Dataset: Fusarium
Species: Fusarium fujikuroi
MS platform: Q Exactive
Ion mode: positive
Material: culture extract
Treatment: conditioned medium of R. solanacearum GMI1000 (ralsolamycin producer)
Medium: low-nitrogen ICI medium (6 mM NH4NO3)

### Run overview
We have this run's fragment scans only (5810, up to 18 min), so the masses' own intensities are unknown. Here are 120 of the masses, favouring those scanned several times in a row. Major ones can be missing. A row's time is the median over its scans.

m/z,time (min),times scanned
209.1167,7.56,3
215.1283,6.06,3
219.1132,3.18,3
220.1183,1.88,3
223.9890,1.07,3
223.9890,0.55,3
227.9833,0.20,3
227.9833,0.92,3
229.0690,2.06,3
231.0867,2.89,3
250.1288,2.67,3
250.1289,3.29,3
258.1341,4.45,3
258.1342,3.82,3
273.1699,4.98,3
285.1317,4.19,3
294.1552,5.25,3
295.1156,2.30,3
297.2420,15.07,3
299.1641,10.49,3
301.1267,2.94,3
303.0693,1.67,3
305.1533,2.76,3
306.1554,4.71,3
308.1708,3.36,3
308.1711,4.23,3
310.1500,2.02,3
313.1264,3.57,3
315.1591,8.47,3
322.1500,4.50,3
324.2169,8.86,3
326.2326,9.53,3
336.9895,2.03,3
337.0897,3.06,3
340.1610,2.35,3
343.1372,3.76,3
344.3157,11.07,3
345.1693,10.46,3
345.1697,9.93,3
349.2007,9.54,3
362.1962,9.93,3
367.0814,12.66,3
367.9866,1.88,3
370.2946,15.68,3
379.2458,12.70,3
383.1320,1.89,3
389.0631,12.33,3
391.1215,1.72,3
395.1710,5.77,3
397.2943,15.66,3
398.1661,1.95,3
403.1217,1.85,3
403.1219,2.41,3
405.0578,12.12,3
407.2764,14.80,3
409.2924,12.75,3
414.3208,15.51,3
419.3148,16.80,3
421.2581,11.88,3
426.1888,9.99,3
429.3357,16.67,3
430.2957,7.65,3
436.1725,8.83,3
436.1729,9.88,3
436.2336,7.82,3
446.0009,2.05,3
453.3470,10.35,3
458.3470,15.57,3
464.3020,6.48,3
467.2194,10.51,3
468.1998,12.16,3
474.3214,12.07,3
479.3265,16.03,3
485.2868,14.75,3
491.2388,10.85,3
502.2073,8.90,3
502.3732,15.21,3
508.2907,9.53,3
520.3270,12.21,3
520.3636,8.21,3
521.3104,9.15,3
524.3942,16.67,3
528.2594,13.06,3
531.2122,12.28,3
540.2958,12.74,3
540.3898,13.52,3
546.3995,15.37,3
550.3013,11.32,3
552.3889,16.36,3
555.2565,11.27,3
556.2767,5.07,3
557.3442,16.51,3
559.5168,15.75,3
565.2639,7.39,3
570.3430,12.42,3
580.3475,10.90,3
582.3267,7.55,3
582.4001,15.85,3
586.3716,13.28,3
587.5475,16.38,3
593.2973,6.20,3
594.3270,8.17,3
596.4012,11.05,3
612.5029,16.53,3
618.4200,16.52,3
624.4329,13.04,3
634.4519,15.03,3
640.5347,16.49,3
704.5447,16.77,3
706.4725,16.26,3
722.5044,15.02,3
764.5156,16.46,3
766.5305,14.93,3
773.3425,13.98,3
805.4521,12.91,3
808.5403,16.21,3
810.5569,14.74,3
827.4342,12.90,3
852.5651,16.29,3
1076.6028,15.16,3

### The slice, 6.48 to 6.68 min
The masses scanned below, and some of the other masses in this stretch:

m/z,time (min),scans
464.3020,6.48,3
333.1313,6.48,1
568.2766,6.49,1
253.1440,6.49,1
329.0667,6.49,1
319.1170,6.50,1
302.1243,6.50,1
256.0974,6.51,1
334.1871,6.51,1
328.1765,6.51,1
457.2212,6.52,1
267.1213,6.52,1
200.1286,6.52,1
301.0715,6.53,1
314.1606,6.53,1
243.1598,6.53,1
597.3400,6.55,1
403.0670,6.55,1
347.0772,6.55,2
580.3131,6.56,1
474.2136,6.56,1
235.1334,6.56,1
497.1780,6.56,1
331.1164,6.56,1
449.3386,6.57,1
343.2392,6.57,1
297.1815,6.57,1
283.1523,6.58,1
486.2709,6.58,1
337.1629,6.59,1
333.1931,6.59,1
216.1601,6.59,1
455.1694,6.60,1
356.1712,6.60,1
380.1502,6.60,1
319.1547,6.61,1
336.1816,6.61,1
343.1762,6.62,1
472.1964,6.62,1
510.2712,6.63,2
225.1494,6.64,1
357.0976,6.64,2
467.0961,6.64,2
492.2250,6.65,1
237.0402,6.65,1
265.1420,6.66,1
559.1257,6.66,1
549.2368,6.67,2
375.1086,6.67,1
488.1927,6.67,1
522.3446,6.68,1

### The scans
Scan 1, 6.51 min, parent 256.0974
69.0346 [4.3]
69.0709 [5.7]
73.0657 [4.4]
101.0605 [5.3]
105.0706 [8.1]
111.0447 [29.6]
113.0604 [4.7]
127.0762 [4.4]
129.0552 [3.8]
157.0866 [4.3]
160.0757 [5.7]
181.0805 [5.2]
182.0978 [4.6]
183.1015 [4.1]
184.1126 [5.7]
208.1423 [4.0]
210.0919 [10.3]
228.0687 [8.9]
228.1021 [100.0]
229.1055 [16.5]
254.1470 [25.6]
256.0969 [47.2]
Ion C15H14NO3+; neutral C15H13NO3, RDBE 10; structure open.
Assigned peaks:
69.0346 C4H5O+ (loss of C11H9NO2)
69.0709 C5H9+ (loss of C10H5NO3)
101.0605 C5H9O2+ (loss of C10H5NO)
105.0706 C8H9+ (loss of C7H5NO3)
111.0447 C6H7O2+ (loss of C9H7NO)
113.0604 C6H9O2+ (loss of C9H5NO)
160.0757 C10H10NO+ (loss of C5H4O2)
182.0978 C13H12N+ (loss of C2H2O3)
184.1126 C13H14N+ (loss of C2O3)
210.0919 C14H12NO+ (loss of CH2O2)
228.1021 C14H14NO2+ (loss of CO)
256.0969 precursor

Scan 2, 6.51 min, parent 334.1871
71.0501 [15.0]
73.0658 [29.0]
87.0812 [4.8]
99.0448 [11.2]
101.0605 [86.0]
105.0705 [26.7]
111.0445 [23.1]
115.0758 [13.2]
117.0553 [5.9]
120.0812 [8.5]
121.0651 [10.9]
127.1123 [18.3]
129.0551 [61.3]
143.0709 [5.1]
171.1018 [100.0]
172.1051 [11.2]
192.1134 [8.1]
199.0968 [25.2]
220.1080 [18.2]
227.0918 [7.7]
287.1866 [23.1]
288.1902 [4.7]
Fragments with one fitting formula: 143.0709 C7H11O3+, 129.0551 C6H9O3+, 127.1123 C8H15O+, 120.0812 C8H10N+, 117.0553 C5H9O3+, 115.0758 C6H11O2+, 111.0445 C6H7O2+, 105.0705 C8H9+, 101.0605 C5H9O2+, 99.0448 C5H7O2+, 73.0658 C4H9O+, 71.0501 C4H7O+. Tentative formulas, best first: C15H28NO7+ 0.19.

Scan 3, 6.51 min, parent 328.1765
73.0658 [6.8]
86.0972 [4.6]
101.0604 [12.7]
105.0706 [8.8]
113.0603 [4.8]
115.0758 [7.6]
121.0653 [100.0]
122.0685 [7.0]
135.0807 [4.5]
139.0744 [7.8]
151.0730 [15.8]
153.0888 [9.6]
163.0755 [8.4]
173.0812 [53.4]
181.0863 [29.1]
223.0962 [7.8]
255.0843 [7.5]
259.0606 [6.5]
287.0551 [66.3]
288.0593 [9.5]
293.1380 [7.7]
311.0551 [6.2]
Fragments with one fitting formula: 115.0758 C6H11O2+, 105.0706 C8H9+, 101.0604 C5H9O2+, 73.0658 C4H9O+.

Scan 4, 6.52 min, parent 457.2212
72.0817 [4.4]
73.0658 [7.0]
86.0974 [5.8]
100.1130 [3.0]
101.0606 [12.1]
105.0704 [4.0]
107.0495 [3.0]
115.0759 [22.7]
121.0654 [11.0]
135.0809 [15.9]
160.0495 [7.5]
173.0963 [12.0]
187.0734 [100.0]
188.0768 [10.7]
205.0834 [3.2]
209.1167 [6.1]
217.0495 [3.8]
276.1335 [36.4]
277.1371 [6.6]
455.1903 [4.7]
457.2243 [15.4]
Fragments with one fitting formula: 115.0759 C6H11O2+, 101.0606 C5H9O2+, 86.0974 C5H12N+, 73.0658 C4H9O+.

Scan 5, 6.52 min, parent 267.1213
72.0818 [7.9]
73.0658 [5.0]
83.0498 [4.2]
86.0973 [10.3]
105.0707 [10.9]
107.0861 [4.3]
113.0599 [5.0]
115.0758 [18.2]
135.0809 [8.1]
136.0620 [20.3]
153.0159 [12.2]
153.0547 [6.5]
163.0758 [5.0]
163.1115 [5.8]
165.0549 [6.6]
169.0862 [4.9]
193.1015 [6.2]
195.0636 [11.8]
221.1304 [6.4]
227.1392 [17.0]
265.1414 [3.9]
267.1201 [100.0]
Fragments with one fitting formula: 115.0758 C6H11O2+, 107.0861 C8H11+, 105.0707 C8H9+, 86.0973 C5H12N+, 83.0498 C5H7O+, 73.0658 C4H9O+, 72.0818 C4H10N+.

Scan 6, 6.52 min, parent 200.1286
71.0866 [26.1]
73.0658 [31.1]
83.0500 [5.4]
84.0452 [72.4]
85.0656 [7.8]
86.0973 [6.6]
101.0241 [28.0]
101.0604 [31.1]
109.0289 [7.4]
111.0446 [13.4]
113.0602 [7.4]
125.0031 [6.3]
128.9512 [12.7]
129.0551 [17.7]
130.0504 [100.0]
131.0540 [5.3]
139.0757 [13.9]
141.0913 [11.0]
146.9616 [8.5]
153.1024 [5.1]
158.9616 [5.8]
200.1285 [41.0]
Tentative composition C10H18NO3+. The call may need more than this one scan.
Assigned peaks:
71.0866 C5H11+ (loss of C5H7NO3)
73.0658 C4H9O+ (loss of C6H9NO2)
83.0500 C5H7O+ (loss of C5H11NO2)
84.0452 C4H6NO+ (loss of C6H12O2)
85.0656 C5H9O+ (loss of C5H9NO2)
86.0973 C5H12N+ (loss of C5H6O3)
101.0241 C4H5O3+ (loss of C6H13N)
101.0604 C5H9O2+ (loss of C5H9NO)
109.0289 C6H5O2+
111.0446 C6H7O2+ (loss of C4H11NO)
113.0602 C6H9O2+ (loss of C4H9NO)
129.0551 C6H9O3+ (loss of C4H9N)
130.0504 C5H8NO3+ (loss of C5H10)
139.0757 C8H11O2+ (loss of C2H7NO)
141.0913 C8H13O2+ (loss of C2H5NO)
200.1285 precursor

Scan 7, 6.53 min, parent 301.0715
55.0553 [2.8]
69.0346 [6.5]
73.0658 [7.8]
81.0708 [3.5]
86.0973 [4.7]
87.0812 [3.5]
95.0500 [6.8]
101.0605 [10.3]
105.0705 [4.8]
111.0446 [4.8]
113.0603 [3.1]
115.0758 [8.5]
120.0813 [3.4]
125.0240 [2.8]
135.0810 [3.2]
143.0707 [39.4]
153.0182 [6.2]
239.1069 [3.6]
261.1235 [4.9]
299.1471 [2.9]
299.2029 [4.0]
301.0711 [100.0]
Fragments with one fitting formula: 125.0240 C6H5O3+, 120.0813 C8H10N+, 115.0758 C6H11O2+, 113.0603 C6H9O2+, 111.0446 C6H7O2+, 105.0705 C8H9+, 101.0605 C5H9O2+, 95.0500 C6H7O+, 87.0812 C5H11O+, 86.0973 C5H12N+, 81.0708 C6H9+, 73.0658 C4H9O+, 69.0346 C4H5O+.

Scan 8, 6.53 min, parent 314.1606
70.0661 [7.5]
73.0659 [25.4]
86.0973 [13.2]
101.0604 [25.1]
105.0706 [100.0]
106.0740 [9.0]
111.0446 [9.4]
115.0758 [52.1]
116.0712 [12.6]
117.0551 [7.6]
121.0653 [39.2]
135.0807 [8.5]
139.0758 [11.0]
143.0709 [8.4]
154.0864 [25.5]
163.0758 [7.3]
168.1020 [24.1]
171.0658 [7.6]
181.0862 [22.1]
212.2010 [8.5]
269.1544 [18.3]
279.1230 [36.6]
Tentative composition C15H24NO6+. This ion alone may not settle the call.
Assigned peaks:
70.0661 C4H8N+
73.0659 C4H9O+
86.0973 C5H12N+
101.0604 C5H9O2+
105.0706 C8H9+
111.0446 C6H7O2+
115.0758 C6H11O2+ (loss of C9H13NO4)
116.0712 C5H10NO2+ (loss of C10H14O4)
117.0551 C5H9O3+ (loss of C10H15NO3)
139.0758 C8H11O2+ (loss of C7H13NO4)
143.0709 C7H11O3+ (loss of C8H13NO3)
154.0864 C8H12NO2+ (loss of C7H12O4)
163.0758 C10H11O2+ (loss of C5H13NO4)
168.1020 C9H14NO2+ (loss of C6H10O4)
171.0658 C8H11O4+ (loss of C7H13NO2)
181.0862 C10H13O3+ (loss of C5H11NO3)
279.1230 C15H19O5+ (loss of H2O + NH3)

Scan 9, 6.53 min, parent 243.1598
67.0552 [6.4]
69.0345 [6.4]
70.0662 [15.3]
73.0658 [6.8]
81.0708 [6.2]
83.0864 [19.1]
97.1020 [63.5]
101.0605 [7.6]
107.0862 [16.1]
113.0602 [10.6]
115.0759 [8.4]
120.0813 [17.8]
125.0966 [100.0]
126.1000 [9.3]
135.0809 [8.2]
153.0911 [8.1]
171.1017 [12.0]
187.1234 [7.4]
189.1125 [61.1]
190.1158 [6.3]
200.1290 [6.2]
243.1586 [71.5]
Neutral losses: C6H10O4 to 97.1020. Fragments with one fitting formula: 125.0966 C8H13O+, 120.0813 C8H10N+, 115.0759 C6H11O2+, 113.0602 C6H9O2+, 107.0862 C8H11+, 101.0605 C5H9O2+, 97.1020 C7H13+, 83.0864 C6H11+, 81.0708 C6H9+, 73.0658 C4H9O+, 70.0662 C4H8N+, 69.0345 C4H5O+, 67.0552 C5H7+.

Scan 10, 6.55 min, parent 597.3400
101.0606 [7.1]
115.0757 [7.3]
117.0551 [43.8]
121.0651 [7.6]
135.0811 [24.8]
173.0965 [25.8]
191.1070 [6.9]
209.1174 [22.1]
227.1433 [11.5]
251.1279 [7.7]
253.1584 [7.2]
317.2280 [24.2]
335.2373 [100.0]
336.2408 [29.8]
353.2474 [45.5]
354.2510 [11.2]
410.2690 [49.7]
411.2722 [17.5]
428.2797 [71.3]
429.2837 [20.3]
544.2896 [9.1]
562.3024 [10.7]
Fragments with one fitting formula: 117.0551 C5H9O3+, 115.0757 C6H11O2+, 101.0606 C5H9O2+.

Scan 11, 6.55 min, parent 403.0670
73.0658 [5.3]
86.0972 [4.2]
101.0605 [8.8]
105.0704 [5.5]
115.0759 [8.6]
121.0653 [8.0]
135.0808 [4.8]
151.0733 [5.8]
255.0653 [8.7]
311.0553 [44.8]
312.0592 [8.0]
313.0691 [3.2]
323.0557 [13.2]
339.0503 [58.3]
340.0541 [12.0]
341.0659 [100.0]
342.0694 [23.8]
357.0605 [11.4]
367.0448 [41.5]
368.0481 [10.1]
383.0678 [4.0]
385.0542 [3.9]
Fragments with one fitting formula: 115.0759 C6H11O2+, 105.0704 C8H9+, 101.0605 C5H9O2+, 73.0658 C4H9O+. Tentative formulas, best first: C16H15F3N2O5P+ 0.29.

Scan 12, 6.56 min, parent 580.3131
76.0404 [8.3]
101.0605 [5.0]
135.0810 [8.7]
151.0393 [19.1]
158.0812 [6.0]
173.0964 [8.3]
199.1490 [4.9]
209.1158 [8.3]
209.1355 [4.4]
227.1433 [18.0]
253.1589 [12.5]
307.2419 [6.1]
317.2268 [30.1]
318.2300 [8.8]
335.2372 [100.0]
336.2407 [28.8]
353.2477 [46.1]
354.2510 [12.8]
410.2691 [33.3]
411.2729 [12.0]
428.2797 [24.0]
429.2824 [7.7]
Fragments with one fitting formula: 76.0404 C2H6NO2+.

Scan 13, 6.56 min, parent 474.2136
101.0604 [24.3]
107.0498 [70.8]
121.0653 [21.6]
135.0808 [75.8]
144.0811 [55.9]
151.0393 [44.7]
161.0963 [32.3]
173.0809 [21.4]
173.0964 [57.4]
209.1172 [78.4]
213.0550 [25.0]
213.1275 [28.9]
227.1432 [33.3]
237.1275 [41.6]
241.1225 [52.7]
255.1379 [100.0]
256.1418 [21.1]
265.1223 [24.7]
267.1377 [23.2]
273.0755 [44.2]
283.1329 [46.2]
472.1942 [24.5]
Fragments with one fitting formula: 144.0811 C10H10N+, 107.0498 C7H7O+, 101.0604 C5H9O2+. Tentative formulas, best first: C25H32NO8+ 0.28.

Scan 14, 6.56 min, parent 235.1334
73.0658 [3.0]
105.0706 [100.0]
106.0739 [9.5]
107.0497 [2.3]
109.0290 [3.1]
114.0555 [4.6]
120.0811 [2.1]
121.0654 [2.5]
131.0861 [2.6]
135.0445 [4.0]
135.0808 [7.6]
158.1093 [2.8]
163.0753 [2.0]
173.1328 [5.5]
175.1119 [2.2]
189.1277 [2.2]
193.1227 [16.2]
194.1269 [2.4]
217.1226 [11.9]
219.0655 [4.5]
The ion is C14H19O3+.
Assigned peaks:
105.0706 C8H9+ (loss of C6H10O3)
135.0445 C8H7O2+ (loss of C6H12O)
173.1328 C13H17+ (loss of CH2O3)
193.1227 C12H17O2+ (loss of C2H2O)
217.1226 C14H17O2+ (loss of H2O)

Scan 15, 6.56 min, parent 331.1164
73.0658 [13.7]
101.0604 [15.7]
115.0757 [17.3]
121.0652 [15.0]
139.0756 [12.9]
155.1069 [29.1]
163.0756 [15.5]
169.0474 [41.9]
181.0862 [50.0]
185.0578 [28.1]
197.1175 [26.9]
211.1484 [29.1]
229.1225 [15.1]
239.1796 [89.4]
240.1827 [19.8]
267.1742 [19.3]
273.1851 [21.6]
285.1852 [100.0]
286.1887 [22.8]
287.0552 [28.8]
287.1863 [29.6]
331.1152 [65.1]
Fragments with one fitting formula: 101.0604 C5H9O2+, 73.0658 C4H9O+.

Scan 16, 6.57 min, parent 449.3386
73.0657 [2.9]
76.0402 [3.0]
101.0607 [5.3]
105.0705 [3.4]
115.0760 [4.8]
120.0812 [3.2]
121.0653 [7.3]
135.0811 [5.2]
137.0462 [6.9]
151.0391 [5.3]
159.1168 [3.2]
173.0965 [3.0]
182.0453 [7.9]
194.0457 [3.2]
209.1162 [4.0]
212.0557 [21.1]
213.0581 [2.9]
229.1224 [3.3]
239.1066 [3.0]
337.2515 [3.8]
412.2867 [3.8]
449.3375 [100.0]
Fragments with one fitting formula: 159.1168 C12H15+, 120.0812 C8H10N+, 115.0760 C6H11O2+, 105.0705 C8H9+, 101.0607 C5H9O2+, 76.0402 C2H6NO2+, 73.0657 C4H9O+.

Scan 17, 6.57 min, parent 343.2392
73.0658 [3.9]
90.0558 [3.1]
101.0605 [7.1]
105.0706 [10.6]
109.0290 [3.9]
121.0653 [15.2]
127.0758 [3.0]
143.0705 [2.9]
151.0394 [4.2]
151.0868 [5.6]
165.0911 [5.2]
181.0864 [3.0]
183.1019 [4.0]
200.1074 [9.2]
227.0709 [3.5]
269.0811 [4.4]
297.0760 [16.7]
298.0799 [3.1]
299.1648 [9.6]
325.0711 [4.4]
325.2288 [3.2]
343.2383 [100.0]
Neutral losses: H2O to 325.2288. Fragments with one fitting formula: 127.0758 C7H11O2+, 109.0290 C6H5O2+, 105.0706 C8H9+, 101.0605 C5H9O2+, 90.0558 C3H8NO2+, 73.0658 C4H9O+.

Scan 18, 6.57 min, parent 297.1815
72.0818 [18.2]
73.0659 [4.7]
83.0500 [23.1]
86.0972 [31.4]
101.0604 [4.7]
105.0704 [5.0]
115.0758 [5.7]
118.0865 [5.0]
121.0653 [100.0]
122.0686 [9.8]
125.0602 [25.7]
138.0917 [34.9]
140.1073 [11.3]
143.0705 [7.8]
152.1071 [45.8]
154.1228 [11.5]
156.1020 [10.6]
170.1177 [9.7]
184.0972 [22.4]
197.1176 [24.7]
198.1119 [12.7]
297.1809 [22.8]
Tentative composition C15H25N2O4+.
Assigned peaks:
72.0818 C4H10N+
73.0659 C4H9O+
83.0500 C5H7O+
86.0972 C5H12N+
101.0604 C5H9O2+ (loss of C10H16N2O2)
105.0704 C8H9+ (loss of C7H16N2O4)
115.0758 C6H11O2+ (loss of C9H14N2O2)
118.0865 C5H12NO2+ (loss of C10H13NO2)
125.0602 C7H9O2+ (loss of C8H16N2O2)
138.0917 C8H12NO+ (loss of C7H13NO3)
140.1073 C8H14NO+ (loss of C7H11NO3)
143.0705 C7H11O3+ (loss of C8H14N2O)
152.1071 C9H14NO+ (loss of C6H11NO3)
154.1228 C9H16NO+ (loss of C6H9NO3)
156.1020 C8H14NO2+ (loss of C7H11NO2)
170.1177 C9H16NO2+ (loss of C6H9NO2)
184.0972 C9H14NO3+ (loss of C6H11NO)
197.1176 C11H17O3+ (loss of C4H8N2O)
297.1809 precursor

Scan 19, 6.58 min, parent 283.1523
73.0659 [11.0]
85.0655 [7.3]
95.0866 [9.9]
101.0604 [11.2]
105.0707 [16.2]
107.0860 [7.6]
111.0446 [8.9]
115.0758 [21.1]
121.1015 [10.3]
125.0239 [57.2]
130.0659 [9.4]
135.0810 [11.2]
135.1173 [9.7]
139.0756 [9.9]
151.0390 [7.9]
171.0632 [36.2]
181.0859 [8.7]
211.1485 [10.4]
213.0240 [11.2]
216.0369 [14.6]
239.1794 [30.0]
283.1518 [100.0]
Fragments with one fitting formula: 130.0659 C9H8N+, 121.1015 C9H13+, 115.0758 C6H11O2+, 107.0860 C8H11+, 105.0707 C8H9+, 101.0604 C5H9O2+, 95.0866 C7H11+, 85.0655 C5H9O+, 73.0659 C4H9O+.

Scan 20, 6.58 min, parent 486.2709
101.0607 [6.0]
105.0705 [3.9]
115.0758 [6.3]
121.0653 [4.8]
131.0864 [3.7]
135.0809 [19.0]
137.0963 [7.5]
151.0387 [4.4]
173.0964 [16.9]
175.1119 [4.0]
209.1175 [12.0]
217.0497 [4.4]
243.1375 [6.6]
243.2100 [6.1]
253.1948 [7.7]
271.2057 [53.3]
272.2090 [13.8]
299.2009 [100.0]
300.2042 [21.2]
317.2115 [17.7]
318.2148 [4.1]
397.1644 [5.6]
Fragments with one fitting formula: 115.0758 C6H11O2+, 101.0607 C5H9O2+.

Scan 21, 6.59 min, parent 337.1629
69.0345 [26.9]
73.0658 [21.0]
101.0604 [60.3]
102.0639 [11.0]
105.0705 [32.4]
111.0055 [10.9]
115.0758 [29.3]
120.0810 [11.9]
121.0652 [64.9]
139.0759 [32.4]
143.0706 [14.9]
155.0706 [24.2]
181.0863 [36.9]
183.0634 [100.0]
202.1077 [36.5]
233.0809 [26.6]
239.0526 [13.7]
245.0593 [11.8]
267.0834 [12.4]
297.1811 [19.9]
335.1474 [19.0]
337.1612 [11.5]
Fragments with one fitting formula: 120.0810 C8H10N+, 115.0758 C6H11O2+, 105.0705 C8H9+, 101.0604 C5H9O2+, 73.0658 C4H9O+, 69.0345 C4H5O+.

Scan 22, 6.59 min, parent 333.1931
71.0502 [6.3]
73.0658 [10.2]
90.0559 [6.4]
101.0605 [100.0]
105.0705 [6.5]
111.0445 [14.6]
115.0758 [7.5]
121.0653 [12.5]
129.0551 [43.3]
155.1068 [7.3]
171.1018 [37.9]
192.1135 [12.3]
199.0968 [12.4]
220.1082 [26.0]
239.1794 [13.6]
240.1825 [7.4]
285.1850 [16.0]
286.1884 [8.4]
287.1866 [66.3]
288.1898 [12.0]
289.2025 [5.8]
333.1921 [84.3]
Fragments with one fitting formula: 129.0551 C6H9O3+, 115.0758 C6H11O2+, 111.0445 C6H7O2+, 105.0705 C8H9+, 101.0605 C5H9O2+, 90.0559 C3H8NO2+, 73.0658 C4H9O+, 71.0502 C4H7O+. Tentative formulas, best first: C17H25N4O3+ 0.18.

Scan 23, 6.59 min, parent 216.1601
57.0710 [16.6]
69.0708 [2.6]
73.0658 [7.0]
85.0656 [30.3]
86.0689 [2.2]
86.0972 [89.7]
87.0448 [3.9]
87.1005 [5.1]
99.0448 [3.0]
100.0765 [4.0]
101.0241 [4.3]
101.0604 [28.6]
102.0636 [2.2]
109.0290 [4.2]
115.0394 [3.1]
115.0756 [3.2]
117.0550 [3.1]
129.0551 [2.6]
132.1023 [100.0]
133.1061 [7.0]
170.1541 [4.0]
C11H22NO3+; most likely C11H21NO3 as [M+H]+. No structure assigned. Class: Carboxylic acids and derivatives.
Assigned peaks:
57.0710 C4H9+ (loss of C7H13NO3)
73.0658 C4H9O+ (loss of C7H13NO2)
85.0656 C5H9O+ (loss of C6H13NO2)
86.0972 C5H12N+ (loss of C6H10O3)
100.0765 C5H10NO+ (loss of C6H12O2)
101.0241 C4H5O3+ (loss of C7H17N)
101.0604 C5H9O2+ (loss of C6H13NO)
109.0290 C6H5O2+
132.1023 C6H14NO2+ (loss of C5H8O)
170.1541 C10H20NO+ (loss of CH2O2)
Chance of each structure for C11H21NO3 [M+H]+:
4-methyl-2-(3-methylbutanoylamino)pentanoic acid, CC(C)CC(=O)NC(CC(C)C)C(=O)O (in silico), p=0.05
4-methyl-2-(2-methylbutanoylamino)pentanoic acid, CCC(C)C(=O)NC(CC(C)C)C(=O)O, p=0.05
not listed, p=0.90

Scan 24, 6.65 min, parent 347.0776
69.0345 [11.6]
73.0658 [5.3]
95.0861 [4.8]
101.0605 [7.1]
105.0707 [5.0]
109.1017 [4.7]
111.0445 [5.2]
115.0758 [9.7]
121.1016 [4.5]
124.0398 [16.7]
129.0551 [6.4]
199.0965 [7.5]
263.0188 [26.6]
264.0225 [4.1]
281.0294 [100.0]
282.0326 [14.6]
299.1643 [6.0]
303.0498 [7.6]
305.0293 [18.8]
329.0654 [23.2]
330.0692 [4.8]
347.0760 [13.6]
Tentative formulas, best first: C17H15O8+ 0.75. Under C17H15O8+: fragments: 329.0654 C17H13O7+, 305.0293 C14H9O8+, 303.0498 C15H11O7+, 281.0294 C12H9O8+, 263.0188 C12H7O7+, 129.0551 C6H9O3+, 111.0445 C6H7O2+, 105.0707 C8H9+, 101.0605 C5H9O2+, 69.0345 C4H5O+.

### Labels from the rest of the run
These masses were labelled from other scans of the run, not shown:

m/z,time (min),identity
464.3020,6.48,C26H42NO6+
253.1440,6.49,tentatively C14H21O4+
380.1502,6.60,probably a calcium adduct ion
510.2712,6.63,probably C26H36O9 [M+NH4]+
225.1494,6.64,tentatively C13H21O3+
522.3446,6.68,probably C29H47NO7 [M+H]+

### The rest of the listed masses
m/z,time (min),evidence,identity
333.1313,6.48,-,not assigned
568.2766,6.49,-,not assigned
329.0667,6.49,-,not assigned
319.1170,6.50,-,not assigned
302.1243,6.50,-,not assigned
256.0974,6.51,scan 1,C15H14NO3+
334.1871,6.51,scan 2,not assigned
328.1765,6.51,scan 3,not assigned
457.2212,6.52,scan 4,not assigned
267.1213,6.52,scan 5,not assigned
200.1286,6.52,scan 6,tentatively C10H18NO3+
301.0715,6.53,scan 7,not assigned
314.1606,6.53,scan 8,tentatively C15H24NO6+
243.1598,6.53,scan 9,not assigned
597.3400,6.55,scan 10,not assigned
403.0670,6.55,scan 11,not assigned
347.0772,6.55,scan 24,not assigned
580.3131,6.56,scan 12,not assigned
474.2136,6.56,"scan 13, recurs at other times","not assigned (perhaps background, or a peak's tail)"
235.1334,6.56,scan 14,C14H19O3+
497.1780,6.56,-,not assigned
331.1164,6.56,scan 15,not assigned
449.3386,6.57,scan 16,not assigned
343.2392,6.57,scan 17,not assigned
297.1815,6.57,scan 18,tentatively C15H25N2O4+
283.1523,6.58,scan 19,not assigned
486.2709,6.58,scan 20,not assigned
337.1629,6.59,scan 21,not assigned
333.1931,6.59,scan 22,not assigned
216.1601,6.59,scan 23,probably C11H21NO3 [M+H]+
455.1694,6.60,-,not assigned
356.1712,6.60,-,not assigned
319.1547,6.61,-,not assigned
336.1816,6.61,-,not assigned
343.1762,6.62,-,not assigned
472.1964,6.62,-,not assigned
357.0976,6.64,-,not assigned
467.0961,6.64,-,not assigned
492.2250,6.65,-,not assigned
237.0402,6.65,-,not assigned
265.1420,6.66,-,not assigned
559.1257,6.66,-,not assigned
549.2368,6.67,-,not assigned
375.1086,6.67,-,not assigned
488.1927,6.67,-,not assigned